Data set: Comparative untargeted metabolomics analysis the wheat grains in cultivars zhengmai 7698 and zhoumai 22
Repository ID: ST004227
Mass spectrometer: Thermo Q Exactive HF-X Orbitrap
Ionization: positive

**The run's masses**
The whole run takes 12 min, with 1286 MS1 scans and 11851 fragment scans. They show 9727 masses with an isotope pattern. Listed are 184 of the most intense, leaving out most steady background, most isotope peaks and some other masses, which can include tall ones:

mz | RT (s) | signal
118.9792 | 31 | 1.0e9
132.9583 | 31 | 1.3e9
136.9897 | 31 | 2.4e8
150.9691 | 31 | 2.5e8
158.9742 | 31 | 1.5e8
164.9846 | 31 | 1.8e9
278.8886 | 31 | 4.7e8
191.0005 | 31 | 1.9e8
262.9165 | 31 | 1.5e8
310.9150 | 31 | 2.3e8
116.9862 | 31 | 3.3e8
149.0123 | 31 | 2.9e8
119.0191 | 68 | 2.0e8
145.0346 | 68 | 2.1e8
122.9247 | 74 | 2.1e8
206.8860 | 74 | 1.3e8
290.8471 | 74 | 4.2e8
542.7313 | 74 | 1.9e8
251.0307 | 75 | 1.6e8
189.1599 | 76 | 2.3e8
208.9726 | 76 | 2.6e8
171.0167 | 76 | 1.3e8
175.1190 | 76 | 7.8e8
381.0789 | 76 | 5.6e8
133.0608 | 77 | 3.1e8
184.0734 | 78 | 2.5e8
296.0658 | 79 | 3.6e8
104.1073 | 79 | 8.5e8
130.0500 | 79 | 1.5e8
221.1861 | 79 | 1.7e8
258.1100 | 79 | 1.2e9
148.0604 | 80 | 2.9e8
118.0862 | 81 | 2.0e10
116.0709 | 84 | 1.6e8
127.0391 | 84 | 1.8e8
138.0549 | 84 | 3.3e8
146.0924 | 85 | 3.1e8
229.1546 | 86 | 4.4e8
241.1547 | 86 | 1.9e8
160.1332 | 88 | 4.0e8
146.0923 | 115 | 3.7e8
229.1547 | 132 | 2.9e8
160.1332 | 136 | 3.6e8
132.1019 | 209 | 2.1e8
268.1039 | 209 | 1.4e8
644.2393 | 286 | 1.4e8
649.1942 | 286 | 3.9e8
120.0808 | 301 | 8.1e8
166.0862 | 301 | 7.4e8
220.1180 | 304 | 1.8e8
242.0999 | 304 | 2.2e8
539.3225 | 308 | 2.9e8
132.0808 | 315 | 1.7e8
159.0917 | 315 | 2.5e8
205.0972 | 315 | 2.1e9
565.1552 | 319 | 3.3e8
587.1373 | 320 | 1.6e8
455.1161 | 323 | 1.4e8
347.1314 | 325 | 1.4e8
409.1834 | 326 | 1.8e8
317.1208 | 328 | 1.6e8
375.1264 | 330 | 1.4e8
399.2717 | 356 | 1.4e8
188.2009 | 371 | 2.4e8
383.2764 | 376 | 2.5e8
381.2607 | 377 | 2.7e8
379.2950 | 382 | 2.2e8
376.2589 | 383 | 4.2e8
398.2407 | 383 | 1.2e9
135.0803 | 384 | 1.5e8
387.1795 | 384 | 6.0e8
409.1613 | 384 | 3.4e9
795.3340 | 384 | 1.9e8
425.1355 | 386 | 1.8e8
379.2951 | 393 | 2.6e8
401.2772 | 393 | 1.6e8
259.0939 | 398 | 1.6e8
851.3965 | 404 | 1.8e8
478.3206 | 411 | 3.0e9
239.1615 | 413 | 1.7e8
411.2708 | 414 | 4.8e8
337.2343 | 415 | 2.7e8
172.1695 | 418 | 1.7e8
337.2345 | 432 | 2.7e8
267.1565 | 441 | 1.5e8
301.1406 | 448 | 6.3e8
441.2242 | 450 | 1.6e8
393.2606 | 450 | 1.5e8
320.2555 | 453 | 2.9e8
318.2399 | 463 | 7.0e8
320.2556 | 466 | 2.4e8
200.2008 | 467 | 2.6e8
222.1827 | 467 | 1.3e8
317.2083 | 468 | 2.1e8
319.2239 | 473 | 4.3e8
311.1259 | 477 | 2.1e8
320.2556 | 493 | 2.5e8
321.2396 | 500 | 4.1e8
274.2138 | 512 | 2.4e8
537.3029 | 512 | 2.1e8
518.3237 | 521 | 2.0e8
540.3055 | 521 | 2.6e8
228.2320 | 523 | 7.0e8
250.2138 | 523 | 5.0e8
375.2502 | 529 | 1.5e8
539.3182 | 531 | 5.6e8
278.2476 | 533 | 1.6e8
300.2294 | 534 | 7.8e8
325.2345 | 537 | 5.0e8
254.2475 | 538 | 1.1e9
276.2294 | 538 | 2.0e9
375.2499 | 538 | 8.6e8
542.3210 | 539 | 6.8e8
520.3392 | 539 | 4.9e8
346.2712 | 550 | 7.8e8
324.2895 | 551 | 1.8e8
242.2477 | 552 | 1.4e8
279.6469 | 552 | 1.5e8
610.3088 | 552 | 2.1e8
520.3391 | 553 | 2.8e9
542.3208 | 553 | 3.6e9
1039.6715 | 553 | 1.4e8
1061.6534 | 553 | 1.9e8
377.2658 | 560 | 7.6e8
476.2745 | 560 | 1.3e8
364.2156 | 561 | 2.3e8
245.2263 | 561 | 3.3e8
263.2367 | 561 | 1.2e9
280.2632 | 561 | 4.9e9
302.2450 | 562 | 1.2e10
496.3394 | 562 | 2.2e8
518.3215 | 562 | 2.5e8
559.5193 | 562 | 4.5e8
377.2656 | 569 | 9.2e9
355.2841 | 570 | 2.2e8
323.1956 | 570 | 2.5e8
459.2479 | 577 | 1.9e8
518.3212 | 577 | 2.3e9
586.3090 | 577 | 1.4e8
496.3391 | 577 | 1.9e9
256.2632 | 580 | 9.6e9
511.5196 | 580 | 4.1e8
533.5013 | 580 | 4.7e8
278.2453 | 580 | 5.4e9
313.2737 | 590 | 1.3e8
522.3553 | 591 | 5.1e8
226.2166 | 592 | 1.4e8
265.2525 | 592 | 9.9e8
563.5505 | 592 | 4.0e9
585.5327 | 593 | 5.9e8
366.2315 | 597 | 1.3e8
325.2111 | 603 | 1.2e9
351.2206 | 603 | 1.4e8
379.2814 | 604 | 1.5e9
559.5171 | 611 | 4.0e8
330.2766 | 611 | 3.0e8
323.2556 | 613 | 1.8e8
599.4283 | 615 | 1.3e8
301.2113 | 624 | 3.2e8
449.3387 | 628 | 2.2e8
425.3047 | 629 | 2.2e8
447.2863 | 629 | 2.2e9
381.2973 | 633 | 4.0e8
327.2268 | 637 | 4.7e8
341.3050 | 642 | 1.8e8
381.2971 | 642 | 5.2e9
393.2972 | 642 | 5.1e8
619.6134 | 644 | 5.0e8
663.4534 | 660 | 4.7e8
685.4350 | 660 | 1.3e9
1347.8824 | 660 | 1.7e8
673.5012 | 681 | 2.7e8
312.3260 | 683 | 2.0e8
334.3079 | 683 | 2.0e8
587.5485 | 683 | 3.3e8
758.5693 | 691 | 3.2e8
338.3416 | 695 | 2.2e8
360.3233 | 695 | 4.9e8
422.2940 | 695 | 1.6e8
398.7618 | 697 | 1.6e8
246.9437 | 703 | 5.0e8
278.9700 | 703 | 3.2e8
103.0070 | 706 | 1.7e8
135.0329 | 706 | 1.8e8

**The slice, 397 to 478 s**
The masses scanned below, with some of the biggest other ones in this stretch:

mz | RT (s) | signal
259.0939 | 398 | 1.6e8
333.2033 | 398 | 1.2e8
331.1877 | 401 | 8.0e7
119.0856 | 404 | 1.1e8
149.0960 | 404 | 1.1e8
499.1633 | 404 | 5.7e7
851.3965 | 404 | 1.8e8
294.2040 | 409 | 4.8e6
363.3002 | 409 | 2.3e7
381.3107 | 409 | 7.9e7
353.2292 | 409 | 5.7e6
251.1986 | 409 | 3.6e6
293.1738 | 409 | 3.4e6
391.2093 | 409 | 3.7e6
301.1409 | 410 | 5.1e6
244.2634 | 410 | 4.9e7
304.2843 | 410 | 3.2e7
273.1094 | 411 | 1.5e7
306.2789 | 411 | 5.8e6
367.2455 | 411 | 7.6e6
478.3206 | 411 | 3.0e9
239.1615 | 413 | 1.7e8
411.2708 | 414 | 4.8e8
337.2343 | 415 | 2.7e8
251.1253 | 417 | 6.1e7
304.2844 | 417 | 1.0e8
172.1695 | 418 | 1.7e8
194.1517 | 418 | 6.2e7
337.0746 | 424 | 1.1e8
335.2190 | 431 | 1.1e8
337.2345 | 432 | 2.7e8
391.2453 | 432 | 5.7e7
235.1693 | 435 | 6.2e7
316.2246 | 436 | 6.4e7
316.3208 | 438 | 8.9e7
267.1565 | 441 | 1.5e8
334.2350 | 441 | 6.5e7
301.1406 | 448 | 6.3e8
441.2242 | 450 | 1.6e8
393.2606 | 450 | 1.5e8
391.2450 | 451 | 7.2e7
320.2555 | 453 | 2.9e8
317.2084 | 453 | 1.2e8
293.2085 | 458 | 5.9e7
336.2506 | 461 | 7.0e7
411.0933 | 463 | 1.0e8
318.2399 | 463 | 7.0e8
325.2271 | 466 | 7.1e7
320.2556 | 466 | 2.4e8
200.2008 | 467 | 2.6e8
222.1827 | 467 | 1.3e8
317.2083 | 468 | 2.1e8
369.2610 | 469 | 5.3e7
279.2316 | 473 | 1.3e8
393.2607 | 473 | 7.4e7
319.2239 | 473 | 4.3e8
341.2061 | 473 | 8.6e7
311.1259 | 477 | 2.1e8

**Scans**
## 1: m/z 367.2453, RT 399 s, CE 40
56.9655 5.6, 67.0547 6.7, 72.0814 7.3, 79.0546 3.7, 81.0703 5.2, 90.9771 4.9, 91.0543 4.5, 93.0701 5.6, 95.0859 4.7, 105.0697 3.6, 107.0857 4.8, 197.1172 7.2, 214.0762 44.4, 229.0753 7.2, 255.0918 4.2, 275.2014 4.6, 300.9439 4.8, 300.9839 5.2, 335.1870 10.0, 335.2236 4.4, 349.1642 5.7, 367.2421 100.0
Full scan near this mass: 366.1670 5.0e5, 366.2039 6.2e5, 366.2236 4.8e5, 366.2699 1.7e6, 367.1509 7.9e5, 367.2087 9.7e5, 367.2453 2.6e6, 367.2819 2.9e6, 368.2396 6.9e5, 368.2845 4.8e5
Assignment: Low-mass fragments fit 107.0857 C8H11+, 105.0697 C8H9+, 95.0859 C7H11+, 93.0701 C7H9+, 91.0543 C7H7+, 81.0703 C6H9+, 79.0546 C6H7+, 72.0814 C4H10N+, 67.0547 C5H7+. The spectrum may be mixed.

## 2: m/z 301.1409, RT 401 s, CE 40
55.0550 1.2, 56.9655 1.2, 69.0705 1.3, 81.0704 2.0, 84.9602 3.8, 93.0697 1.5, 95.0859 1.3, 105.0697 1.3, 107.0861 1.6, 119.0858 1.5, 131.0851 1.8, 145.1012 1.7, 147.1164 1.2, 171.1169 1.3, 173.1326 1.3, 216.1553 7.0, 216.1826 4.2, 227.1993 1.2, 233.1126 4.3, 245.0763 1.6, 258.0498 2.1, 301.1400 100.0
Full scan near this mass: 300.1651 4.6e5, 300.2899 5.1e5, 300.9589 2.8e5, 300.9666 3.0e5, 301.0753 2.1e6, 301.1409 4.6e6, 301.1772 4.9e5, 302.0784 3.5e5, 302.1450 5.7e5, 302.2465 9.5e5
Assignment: Low-mass fragments fit 173.1326 C13H17+, 171.1169 C13H15+, 145.1012 C11H13+, 119.0858 C9H11+, 107.0861 C8H11+, 105.0697 C8H9+, 95.0859 C7H11+, 93.0697 C7H9+, 81.0704 C6H9+, 69.0705 C5H9+, 55.0550 C4H7+.

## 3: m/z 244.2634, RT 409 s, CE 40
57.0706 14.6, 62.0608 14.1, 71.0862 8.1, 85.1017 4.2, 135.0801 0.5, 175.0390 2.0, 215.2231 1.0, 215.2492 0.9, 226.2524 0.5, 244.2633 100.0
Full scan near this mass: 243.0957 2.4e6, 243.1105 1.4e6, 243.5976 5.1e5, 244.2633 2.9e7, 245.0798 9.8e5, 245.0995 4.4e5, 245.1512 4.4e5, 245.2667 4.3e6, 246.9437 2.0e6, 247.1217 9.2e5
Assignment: Ion formula C15H34NO+; adduct and structure open. (p = 1.00).
Peak formulas, by exact mass: 244.2633: precursor; 85.1017: C6H13+; 71.0862: C5H11+; 62.0608: C2H8NO+; 57.0706: C4H9+

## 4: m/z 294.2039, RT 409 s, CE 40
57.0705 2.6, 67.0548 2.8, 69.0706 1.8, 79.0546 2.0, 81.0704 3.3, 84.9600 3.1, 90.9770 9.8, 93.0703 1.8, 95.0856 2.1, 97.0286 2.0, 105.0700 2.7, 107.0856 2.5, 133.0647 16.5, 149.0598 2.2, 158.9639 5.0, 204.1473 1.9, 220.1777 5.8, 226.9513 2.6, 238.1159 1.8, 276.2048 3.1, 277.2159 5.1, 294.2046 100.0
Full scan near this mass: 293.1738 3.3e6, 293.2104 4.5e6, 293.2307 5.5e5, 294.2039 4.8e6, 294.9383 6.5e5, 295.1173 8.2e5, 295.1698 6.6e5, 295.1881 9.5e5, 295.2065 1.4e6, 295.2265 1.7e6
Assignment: Ion formula probably C15H29NNaO3+. Another ion of the same compound would help confirm this.

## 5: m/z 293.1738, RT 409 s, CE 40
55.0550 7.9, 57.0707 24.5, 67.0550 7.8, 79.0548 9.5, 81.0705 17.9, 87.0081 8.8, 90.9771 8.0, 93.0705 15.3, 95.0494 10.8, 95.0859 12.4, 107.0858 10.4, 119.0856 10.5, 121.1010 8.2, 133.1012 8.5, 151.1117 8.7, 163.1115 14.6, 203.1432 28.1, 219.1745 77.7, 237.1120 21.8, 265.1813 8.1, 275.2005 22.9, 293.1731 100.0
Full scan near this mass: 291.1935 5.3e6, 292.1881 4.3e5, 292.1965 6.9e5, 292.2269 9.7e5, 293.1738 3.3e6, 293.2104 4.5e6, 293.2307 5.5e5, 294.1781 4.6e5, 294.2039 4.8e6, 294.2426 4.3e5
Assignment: Tentative formulas, best first: C17H25O4+, score 0.41. Losses from the precursor: C2H2O3 to 219.1745. Low-mass fragments fit 133.1012 C10H13+, 121.1010 C9H13+, 119.0856 C9H11+, 107.0858 C8H11+, 95.0859 C7H11+, 95.0494 C6H7O+, 93.0705 C7H9+, 87.0081 C3H3O3+, 81.0705 C6H9+, 79.0548 C6H7+, 67.0550 C5H7+, 57.0707 C4H9+, 55.0550 C4H7+. The spectrum may be mixed.

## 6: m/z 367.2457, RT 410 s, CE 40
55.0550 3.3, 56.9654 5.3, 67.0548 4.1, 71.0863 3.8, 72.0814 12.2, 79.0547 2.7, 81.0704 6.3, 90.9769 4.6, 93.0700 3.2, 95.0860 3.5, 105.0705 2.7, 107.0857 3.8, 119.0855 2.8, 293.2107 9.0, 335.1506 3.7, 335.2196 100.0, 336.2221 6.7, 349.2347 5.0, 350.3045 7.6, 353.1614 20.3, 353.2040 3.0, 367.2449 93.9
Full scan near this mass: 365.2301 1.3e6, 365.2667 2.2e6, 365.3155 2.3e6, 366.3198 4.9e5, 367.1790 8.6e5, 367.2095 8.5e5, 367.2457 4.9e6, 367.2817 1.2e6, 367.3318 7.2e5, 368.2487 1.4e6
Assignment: Losses from the precursor: CH4O to 335.2196. Low-mass fragments fit 81.0704 C6H9+, 72.0814 C4H10N+.

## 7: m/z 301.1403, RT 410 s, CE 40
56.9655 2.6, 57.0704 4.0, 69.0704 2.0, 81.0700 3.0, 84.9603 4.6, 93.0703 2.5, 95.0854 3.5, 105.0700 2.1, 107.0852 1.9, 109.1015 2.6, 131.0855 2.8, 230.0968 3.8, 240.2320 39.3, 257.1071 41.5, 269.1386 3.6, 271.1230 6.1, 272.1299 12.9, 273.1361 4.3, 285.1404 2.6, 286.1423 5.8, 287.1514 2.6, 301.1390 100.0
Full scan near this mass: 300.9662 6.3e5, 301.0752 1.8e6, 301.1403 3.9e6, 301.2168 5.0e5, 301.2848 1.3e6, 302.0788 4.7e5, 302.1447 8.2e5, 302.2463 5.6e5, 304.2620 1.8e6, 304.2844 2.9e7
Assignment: Low-mass fragments fit 131.0855 C10H11+, 109.1015 C8H13+, 95.0854 C7H11+, 93.0703 C7H9+, 81.0700 C6H9+, 57.0704 C4H9+. The spectrum may be mixed.

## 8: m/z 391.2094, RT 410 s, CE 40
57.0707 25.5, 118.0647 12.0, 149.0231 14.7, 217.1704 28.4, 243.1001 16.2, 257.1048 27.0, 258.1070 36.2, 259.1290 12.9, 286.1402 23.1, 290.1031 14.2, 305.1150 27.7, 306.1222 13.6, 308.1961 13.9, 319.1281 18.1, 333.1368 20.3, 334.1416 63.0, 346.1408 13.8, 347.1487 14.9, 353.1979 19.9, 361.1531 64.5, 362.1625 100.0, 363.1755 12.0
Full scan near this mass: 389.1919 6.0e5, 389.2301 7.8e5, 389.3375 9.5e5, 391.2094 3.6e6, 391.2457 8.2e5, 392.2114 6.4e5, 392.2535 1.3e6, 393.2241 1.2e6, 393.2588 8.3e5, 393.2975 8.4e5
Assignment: Low-mass fragments fit 57.0707 C4H9+.

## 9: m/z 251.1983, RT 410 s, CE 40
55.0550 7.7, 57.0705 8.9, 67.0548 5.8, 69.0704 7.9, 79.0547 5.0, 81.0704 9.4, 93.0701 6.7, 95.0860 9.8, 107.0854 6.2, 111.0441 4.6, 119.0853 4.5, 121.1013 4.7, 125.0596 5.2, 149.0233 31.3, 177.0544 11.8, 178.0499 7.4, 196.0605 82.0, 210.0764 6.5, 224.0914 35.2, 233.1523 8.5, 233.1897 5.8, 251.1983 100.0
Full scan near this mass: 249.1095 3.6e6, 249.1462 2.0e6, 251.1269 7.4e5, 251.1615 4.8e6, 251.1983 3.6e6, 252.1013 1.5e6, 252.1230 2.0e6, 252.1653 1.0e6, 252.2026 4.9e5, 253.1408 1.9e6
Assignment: Low-mass fragments fit 69.0704 C5H9+, 57.0705 C4H9+, 55.0550 C4H7+. The spectrum may be mixed.

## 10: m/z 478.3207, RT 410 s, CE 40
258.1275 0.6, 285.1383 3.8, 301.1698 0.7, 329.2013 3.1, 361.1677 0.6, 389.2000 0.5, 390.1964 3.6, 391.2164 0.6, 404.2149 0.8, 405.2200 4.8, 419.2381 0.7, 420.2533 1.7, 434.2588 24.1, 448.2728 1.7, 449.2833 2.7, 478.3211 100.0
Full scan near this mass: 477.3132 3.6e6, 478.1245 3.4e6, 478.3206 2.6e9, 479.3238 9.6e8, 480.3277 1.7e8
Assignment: Tentatively CCN=C1C=CC(=C(c2ccc(N(CC)CC)cc2)c2ccc(N(CC)CC)cc2)c2ccccc21 (C33H39N3, [M+H]+). (p = 0.55). Likely class: Benzene and substituted derivatives.
Peak formulas, by exact mass: 478.3211: precursor; 449.2833: C31H35N3+•; 434.2588: C30H32N3+ (C3H8 lost); 329.2013: C23H25N2+; 285.1383: C20H17N2+
Possible structures (probability): CCN=C1C=CC(=C(c2ccc(N(CC)CC)cc2)c2ccc(N(CC)CC)cc2)c2ccccc21 as [M+H]+, p=55%; cascade blue, CCNc1cc(C(=C2C=CC(=[N+](CC)CC)C=C2)c2ccc(N(CC)CC)cc2)cc2ccccc12 as [M]+, p=5%; CCN=C1C=C(c2ccc(N(CC)CC)cc2)C(=Cc2ccc(N(CC)CC)cc2)c2ccccc21 as [M+H]+, p=5%; other, p=35%

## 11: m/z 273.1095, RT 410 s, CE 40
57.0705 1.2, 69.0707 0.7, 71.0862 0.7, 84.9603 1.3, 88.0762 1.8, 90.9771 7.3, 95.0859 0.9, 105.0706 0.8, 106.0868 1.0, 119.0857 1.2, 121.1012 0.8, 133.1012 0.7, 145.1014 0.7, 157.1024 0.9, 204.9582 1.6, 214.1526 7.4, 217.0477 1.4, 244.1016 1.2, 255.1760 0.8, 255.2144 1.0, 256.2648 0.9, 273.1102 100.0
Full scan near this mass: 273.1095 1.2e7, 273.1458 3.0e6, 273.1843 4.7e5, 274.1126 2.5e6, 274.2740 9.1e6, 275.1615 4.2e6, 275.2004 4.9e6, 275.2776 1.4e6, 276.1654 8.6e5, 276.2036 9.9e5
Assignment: Losses from the precursor: C4H8 to 217.0477. Low-mass fragments fit 145.1014 C11H13+, 133.1012 C10H13+, 121.1012 C9H13+, 119.0857 C9H11+, 106.0868 C4H12NO2+, 105.0706 C8H9+, 95.0859 C7H11+, 88.0762 C4H10NO+, 71.0862 C5H11+, 69.0707 C5H9+, 57.0705 C4H9+.

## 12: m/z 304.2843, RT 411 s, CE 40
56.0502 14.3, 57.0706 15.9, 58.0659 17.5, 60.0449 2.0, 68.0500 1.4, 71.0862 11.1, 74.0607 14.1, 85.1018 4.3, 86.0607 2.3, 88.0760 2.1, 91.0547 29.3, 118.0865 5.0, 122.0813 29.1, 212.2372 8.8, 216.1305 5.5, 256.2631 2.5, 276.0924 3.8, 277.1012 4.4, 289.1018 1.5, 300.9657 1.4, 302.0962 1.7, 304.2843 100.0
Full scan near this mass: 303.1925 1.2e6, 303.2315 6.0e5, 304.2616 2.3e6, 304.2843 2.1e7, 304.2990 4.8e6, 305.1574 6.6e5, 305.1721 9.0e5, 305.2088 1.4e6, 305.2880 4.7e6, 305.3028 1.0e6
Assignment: Tentatively N,N-bis(2-hydroxyethyl)tridecan-1-amine oxide, CCCCCCCCCCCCC[N+]([O-])(CCO)CCO or a related isomer (C17H37NO3, [M+H]+). (p = 0.52).
Peak formulas, by exact mass: 304.2843: precursor; 212.2372: C14H30N+ (C3H8O3 lost); 122.0813: C4H12NO3+; 118.0865: C5H12NO2+; 91.0547: C7H7+; 88.0760: C4H10NO+; 86.0607: C4H8NO+; 85.1018: C6H13+; 74.0607: C3H8NO+; 71.0862: C5H11+; 68.0500: C4H6N+; 60.0449: C2H6NO+; 58.0659: C3H8N+; 57.0706: C4H9+; 56.0502: C3H6N+

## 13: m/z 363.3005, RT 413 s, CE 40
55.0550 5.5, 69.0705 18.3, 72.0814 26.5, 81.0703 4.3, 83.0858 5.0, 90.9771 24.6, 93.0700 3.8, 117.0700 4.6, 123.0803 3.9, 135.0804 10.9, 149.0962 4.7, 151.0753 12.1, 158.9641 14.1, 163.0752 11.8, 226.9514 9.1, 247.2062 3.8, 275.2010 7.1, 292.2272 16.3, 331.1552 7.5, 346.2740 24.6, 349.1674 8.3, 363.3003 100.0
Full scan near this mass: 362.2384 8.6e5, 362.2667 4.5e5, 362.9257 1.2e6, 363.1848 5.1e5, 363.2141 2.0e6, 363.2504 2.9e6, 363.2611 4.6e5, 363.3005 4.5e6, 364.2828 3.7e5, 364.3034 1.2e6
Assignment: Likely formula C22H38N2O2 ([M+H]+, ion C22H39N2O2+). (p = 0.76) The spectrum may be mixed.
Peak formulas, by exact mass: 363.3003: precursor; 346.2740: C22H36NO2+ (NH3 lost); 292.2272: C18H30NO2+ (C4H9N lost); 275.2010: C18H27O2+ (C4H12N2 lost); 247.2062: C17H27O+; 163.0752: C10H11O2+; 151.0753: C9H11O2+; 149.0962: C10H13O+; 135.0804: C9H11O+; 123.0803: C8H11O+; 117.0700: C9H9+; 93.0700: C7H9+; 83.0858: C6H11+; 81.0703: C6H9+; 72.0814: C4H10N+; 69.0705: C5H9+; 55.0550: C4H7+

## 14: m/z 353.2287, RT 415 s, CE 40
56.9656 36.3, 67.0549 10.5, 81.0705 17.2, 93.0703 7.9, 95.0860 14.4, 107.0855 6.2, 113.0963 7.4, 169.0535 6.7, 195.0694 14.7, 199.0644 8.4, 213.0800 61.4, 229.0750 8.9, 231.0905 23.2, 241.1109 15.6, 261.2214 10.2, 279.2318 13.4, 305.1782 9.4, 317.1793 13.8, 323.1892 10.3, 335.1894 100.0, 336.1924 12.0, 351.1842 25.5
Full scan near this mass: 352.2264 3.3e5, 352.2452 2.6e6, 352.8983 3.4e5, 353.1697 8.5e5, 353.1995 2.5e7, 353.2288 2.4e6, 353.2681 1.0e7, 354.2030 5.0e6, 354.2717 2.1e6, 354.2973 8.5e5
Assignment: Low-mass fragments fit 113.0963 C7H13O+, 107.0855 C8H11+, 95.0860 C7H11+, 93.0703 C7H9+, 81.0705 C6H9+, 67.0549 C5H7+. The spectrum may be mixed.

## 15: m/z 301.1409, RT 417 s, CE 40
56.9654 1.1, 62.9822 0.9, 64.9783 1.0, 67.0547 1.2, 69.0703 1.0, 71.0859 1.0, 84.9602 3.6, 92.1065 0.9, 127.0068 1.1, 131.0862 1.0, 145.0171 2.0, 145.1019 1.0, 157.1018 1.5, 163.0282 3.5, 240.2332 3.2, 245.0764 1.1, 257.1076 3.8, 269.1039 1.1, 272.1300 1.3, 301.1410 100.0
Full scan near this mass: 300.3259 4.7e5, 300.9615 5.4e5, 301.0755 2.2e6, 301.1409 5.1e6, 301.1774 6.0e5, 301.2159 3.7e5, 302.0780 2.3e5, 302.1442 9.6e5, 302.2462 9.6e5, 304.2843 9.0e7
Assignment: Ion formula probably C16H22NaO4+. A better scan would help confirm this.

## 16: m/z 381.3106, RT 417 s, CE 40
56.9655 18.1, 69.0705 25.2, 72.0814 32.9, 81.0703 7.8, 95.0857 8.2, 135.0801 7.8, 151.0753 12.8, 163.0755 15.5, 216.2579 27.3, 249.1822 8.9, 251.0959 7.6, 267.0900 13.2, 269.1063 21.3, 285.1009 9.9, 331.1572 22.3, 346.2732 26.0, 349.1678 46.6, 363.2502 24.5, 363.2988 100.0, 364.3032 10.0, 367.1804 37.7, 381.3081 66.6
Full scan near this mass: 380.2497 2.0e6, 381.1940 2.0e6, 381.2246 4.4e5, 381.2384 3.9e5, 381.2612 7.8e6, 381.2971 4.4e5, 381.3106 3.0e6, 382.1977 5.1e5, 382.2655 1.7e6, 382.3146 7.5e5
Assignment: Ion formula probably C22H41N2O3+. Another ion of the same compound would help confirm this. The spectrum may be mixed.

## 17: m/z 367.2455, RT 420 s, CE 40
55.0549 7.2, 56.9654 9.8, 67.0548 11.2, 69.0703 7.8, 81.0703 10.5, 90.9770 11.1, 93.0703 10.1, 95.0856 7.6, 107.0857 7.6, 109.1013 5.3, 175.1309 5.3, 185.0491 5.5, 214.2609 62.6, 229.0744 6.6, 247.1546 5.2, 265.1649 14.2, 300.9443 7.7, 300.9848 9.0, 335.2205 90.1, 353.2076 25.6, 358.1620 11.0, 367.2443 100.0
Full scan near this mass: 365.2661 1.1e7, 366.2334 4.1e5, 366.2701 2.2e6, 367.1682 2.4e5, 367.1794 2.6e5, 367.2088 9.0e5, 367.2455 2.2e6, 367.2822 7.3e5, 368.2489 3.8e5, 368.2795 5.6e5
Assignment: Losses from the precursor: CH4O to 335.2205. Low-mass fragments fit 109.1013 C8H13+, 107.0857 C8H11+, 95.0856 C7H11+, 93.0703 C7H9+, 81.0703 C6H9+, 69.0703 C5H9+, 67.0548 C5H7+, 55.0549 C4H7+. The spectrum may be mixed.

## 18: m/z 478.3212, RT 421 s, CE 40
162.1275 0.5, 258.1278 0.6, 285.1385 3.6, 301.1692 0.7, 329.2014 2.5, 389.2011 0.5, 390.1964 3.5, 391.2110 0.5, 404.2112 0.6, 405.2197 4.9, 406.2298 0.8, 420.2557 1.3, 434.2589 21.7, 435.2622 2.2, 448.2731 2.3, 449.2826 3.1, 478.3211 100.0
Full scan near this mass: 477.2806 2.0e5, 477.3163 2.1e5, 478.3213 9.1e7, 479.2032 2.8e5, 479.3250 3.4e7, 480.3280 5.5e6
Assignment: Tentatively CCN=C1C=CC(=C(c2ccc(N(CC)CC)cc2)c2ccc(N(CC)CC)cc2)c2ccccc21 (C33H39N3, [M+H]+). (p = 0.53). Likely class: Benzene and substituted derivatives.
Peak formulas, by exact mass: 478.3211: precursor; 449.2826: C31H35N3+•; 434.2589: C30H32N3+ (C3H8 lost); 329.2014: C23H25N2+; 285.1385: C20H17N2+
Possible structures (probability): CCN=C1C=CC(=C(c2ccc(N(CC)CC)cc2)c2ccc(N(CC)CC)cc2)c2ccccc21 as [M+H]+, p=53%; cascade blue, CCNc1cc(C(=C2C=CC(=[N+](CC)CC)C=C2)c2ccc(N(CC)CC)cc2)cc2ccccc12 as [M]+, p=8%; CCN=C1C=C(c2ccc(N(CC)CC)cc2)C(=Cc2ccc(N(CC)CC)cc2)c2ccccc21 as [M+H]+, p=6%; other, p=33%

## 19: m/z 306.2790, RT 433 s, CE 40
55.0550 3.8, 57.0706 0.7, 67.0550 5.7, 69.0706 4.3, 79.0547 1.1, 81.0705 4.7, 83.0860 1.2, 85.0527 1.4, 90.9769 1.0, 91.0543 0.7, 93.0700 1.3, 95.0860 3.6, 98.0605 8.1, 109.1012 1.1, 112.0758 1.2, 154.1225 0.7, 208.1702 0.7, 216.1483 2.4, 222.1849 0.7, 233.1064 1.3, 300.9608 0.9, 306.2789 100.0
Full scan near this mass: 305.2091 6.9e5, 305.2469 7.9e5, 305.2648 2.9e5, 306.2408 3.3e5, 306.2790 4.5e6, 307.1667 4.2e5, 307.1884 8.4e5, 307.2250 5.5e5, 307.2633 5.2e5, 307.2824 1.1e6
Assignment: Likely formula C20H35NO ([M+H]+, ion C20H36NO+). (p = 0.72).
Peak formulas, by exact mass: 306.2789: precursor; 222.1849: C14H24NO+ (C6H12 lost); 208.1702: C13H22NO+ (C7H14 lost); 154.1225: C9H16NO+; 112.0758: C6H10NO+; 109.1012: C8H13+; 98.0605: C5H8NO+; 95.0860: C7H11+; 93.0700: C7H9+; 91.0543: C7H7+; 83.0860: C6H11+; 81.0705: C6H9+; 79.0547: C6H7+; 69.0706: C5H9+; 67.0550: C5H7+; 57.0706: C4H9+; 55.0550: C4H7+

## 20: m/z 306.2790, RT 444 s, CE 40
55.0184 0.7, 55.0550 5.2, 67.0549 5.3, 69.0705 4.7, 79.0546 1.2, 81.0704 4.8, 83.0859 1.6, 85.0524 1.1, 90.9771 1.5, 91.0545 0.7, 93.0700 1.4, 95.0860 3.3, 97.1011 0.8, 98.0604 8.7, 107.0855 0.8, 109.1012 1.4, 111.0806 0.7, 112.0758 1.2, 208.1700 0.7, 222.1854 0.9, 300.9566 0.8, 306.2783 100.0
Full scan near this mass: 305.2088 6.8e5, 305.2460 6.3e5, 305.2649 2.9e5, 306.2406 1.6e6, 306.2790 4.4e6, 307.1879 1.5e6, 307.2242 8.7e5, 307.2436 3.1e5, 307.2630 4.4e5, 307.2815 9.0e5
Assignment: Likely formula C20H35NO ([M+H]+, ion C20H36NO+). (p = 0.73).
Peak formulas, by exact mass: 306.2783: precursor; 222.1854: C14H24NO+ (C6H12 lost); 208.1700: C13H22NO+ (C7H14 lost); 112.0758: C6H10NO+; 111.0806: C7H11O+; 109.1012: C8H13+; 107.0855: C8H11+; 98.0604: C5H8NO+; 97.1011: C7H13+; 95.0860: C7H11+; 93.0700: C7H9+; 91.0545: C7H7+; 83.0859: C6H11+; 81.0704: C6H9+; 79.0546: C6H7+; 69.0705: C5H9+; 67.0549: C5H7+; 55.0550: C4H7+; 55.0184: C3H3O+

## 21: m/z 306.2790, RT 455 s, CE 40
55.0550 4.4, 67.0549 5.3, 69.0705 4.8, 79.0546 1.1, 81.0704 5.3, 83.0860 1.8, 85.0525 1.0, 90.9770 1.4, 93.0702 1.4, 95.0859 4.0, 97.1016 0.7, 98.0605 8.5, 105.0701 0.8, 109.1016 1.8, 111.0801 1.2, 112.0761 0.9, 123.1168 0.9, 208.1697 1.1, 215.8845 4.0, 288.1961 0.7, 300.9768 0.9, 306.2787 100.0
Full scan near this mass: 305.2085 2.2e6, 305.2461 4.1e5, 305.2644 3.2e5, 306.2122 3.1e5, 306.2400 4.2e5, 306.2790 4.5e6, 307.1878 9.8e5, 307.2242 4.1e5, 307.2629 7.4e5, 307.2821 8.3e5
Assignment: Likely formula C20H35NO ([M+H]+, ion C20H36NO+). (p = 0.71).
Peak formulas, by exact mass: 306.2787: precursor; 208.1697: C13H22NO+ (C7H14 lost); 123.1168: C9H15+; 112.0761: C6H10NO+; 111.0801: C7H11O+; 109.1016: C8H13+; 105.0701: C8H9+; 98.0605: C5H8NO+; 97.1016: C7H13+; 95.0859: C7H11+; 93.0702: C7H9+; 83.0860: C6H11+; 81.0704: C6H9+; 79.0546: C6H7+; 69.0705: C5H9+; 67.0549: C5H7+; 55.0550: C4H7+

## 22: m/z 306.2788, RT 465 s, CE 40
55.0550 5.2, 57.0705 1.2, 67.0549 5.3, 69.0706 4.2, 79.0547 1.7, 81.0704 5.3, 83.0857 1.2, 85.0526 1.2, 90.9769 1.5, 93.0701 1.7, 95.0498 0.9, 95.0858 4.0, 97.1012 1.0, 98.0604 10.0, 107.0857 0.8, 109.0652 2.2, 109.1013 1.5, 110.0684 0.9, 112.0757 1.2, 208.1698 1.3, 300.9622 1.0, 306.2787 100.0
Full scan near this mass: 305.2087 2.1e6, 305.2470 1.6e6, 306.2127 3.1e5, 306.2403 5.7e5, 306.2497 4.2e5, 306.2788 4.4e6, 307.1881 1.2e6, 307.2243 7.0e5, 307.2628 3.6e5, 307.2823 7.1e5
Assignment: Likely formula C20H35NO ([M+H]+, ion C20H36NO+). (p = 0.72).
Peak formulas, by exact mass: 306.2787: precursor; 208.1698: C13H22NO+ (C7H14 lost); 112.0757: C6H10NO+; 109.1013: C8H13+; 109.0652: C7H9O+; 107.0857: C8H11+; 98.0604: C5H8NO+; 97.1012: C7H13+; 95.0858: C7H11+; 95.0498: C6H7O+; 93.0701: C7H9+; 83.0857: C6H11+; 81.0704: C6H9+; 79.0547: C6H7+; 69.0706: C5H9+; 67.0549: C5H7+; 57.0705: C4H9+; 55.0550: C4H7+

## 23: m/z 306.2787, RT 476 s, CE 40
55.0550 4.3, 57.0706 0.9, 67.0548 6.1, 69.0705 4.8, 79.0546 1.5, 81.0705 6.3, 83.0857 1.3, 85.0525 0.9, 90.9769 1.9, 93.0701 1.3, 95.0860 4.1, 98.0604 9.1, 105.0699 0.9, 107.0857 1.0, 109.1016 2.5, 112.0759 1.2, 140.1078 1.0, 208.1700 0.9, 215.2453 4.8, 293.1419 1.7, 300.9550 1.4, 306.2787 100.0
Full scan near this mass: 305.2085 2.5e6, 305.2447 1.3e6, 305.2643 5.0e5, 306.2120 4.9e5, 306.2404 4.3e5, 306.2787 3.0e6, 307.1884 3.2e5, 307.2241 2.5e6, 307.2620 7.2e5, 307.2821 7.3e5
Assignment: Likely formula C20H35NO ([M+H]+, ion C20H36NO+). (p = 0.71).
Peak formulas, by exact mass: 306.2787: precursor; 208.1700: C13H22NO+ (C7H14 lost); 140.1078: C8H14NO+; 112.0759: C6H10NO+; 109.1016: C8H13+; 107.0857: C8H11+; 105.0699: C8H9+; 98.0604: C5H8NO+; 95.0860: C7H11+; 93.0701: C7H9+; 83.0857: C6H11+; 81.0705: C6H9+; 79.0546: C6H7+; 69.0705: C5H9+; 67.0548: C5H7+; 57.0706: C4H9+; 55.0550: C4H7+

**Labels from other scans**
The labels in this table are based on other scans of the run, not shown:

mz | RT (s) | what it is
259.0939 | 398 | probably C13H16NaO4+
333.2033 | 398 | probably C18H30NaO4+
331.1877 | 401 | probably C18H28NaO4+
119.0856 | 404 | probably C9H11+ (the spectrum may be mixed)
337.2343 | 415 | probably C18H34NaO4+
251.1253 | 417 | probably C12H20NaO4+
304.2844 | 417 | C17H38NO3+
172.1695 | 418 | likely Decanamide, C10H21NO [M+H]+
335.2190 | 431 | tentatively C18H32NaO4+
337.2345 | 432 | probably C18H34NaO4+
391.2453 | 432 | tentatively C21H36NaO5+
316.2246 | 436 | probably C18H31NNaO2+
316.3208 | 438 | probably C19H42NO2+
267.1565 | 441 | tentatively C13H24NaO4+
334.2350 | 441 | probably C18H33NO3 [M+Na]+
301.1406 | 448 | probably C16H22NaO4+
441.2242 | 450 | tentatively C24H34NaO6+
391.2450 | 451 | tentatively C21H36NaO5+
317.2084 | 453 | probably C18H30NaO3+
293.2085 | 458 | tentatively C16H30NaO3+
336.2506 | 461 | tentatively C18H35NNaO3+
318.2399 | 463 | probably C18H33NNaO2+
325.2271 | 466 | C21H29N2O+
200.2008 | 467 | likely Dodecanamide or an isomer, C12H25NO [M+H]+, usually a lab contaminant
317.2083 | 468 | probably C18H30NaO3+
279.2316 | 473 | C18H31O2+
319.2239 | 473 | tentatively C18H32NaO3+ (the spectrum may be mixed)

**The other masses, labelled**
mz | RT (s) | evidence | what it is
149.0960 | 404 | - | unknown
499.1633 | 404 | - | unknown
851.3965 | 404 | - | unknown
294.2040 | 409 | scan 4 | tentatively C15H29NNaO3+
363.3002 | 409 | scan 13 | probably C22H38N2O2 [M+H]+ (the spectrum may be mixed)
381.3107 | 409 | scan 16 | tentatively C22H41N2O3+ (the spectrum may be mixed)
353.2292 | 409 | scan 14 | unknown
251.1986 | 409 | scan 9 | unknown
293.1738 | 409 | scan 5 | unknown
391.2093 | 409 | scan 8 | unknown
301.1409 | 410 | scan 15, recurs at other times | tentatively C16H22NaO4+ (perhaps background, or a peak's tail)
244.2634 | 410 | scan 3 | C15H34NO+
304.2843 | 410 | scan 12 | tentatively N,N-bis(2-hydroxyethyl)tridecan-1-amine oxide or an isomer, C17H37NO3 [M+H]+, usually a lab contaminant
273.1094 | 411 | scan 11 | unknown
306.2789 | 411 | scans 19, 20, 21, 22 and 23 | probably C20H35NO [M+H]+
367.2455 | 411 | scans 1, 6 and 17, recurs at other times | unknown (perhaps background, or a peak's tail)
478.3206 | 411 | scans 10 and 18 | tentatively CCN=C1C=CC(=C(c2ccc(N(CC)CC)cc2)c2ccc(N(CC)CC)cc2)c2ccccc21, C33H39N3 [M+H]+, usually a lab contaminant
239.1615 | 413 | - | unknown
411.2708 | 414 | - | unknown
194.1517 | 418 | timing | probably [M+Na]+ of the molecule that gives 172.1695 (likely Decanamide)
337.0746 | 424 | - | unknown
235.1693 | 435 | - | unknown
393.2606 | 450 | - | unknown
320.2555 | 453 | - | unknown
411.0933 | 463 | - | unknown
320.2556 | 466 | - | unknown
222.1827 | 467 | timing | probably [M+Na]+ of the molecule that gives 200.2008 (likely Dodecanamide or an isomer), usually a lab contaminant
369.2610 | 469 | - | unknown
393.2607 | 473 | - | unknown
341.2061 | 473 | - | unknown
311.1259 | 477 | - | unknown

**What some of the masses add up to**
- At 418 s, 2 masses probably come from one molecule, likely Decanamide (C10H21NO): 172.1695 [M+H]+ and 194.1517 [M+Na]+.
- At 467 s, 2 masses probably come from one molecule, likely Dodecanamide or an isomer (C12H25NO), usually a lab contaminant: 200.2008 [M+H]+ and 222.1827 [M+Na]+.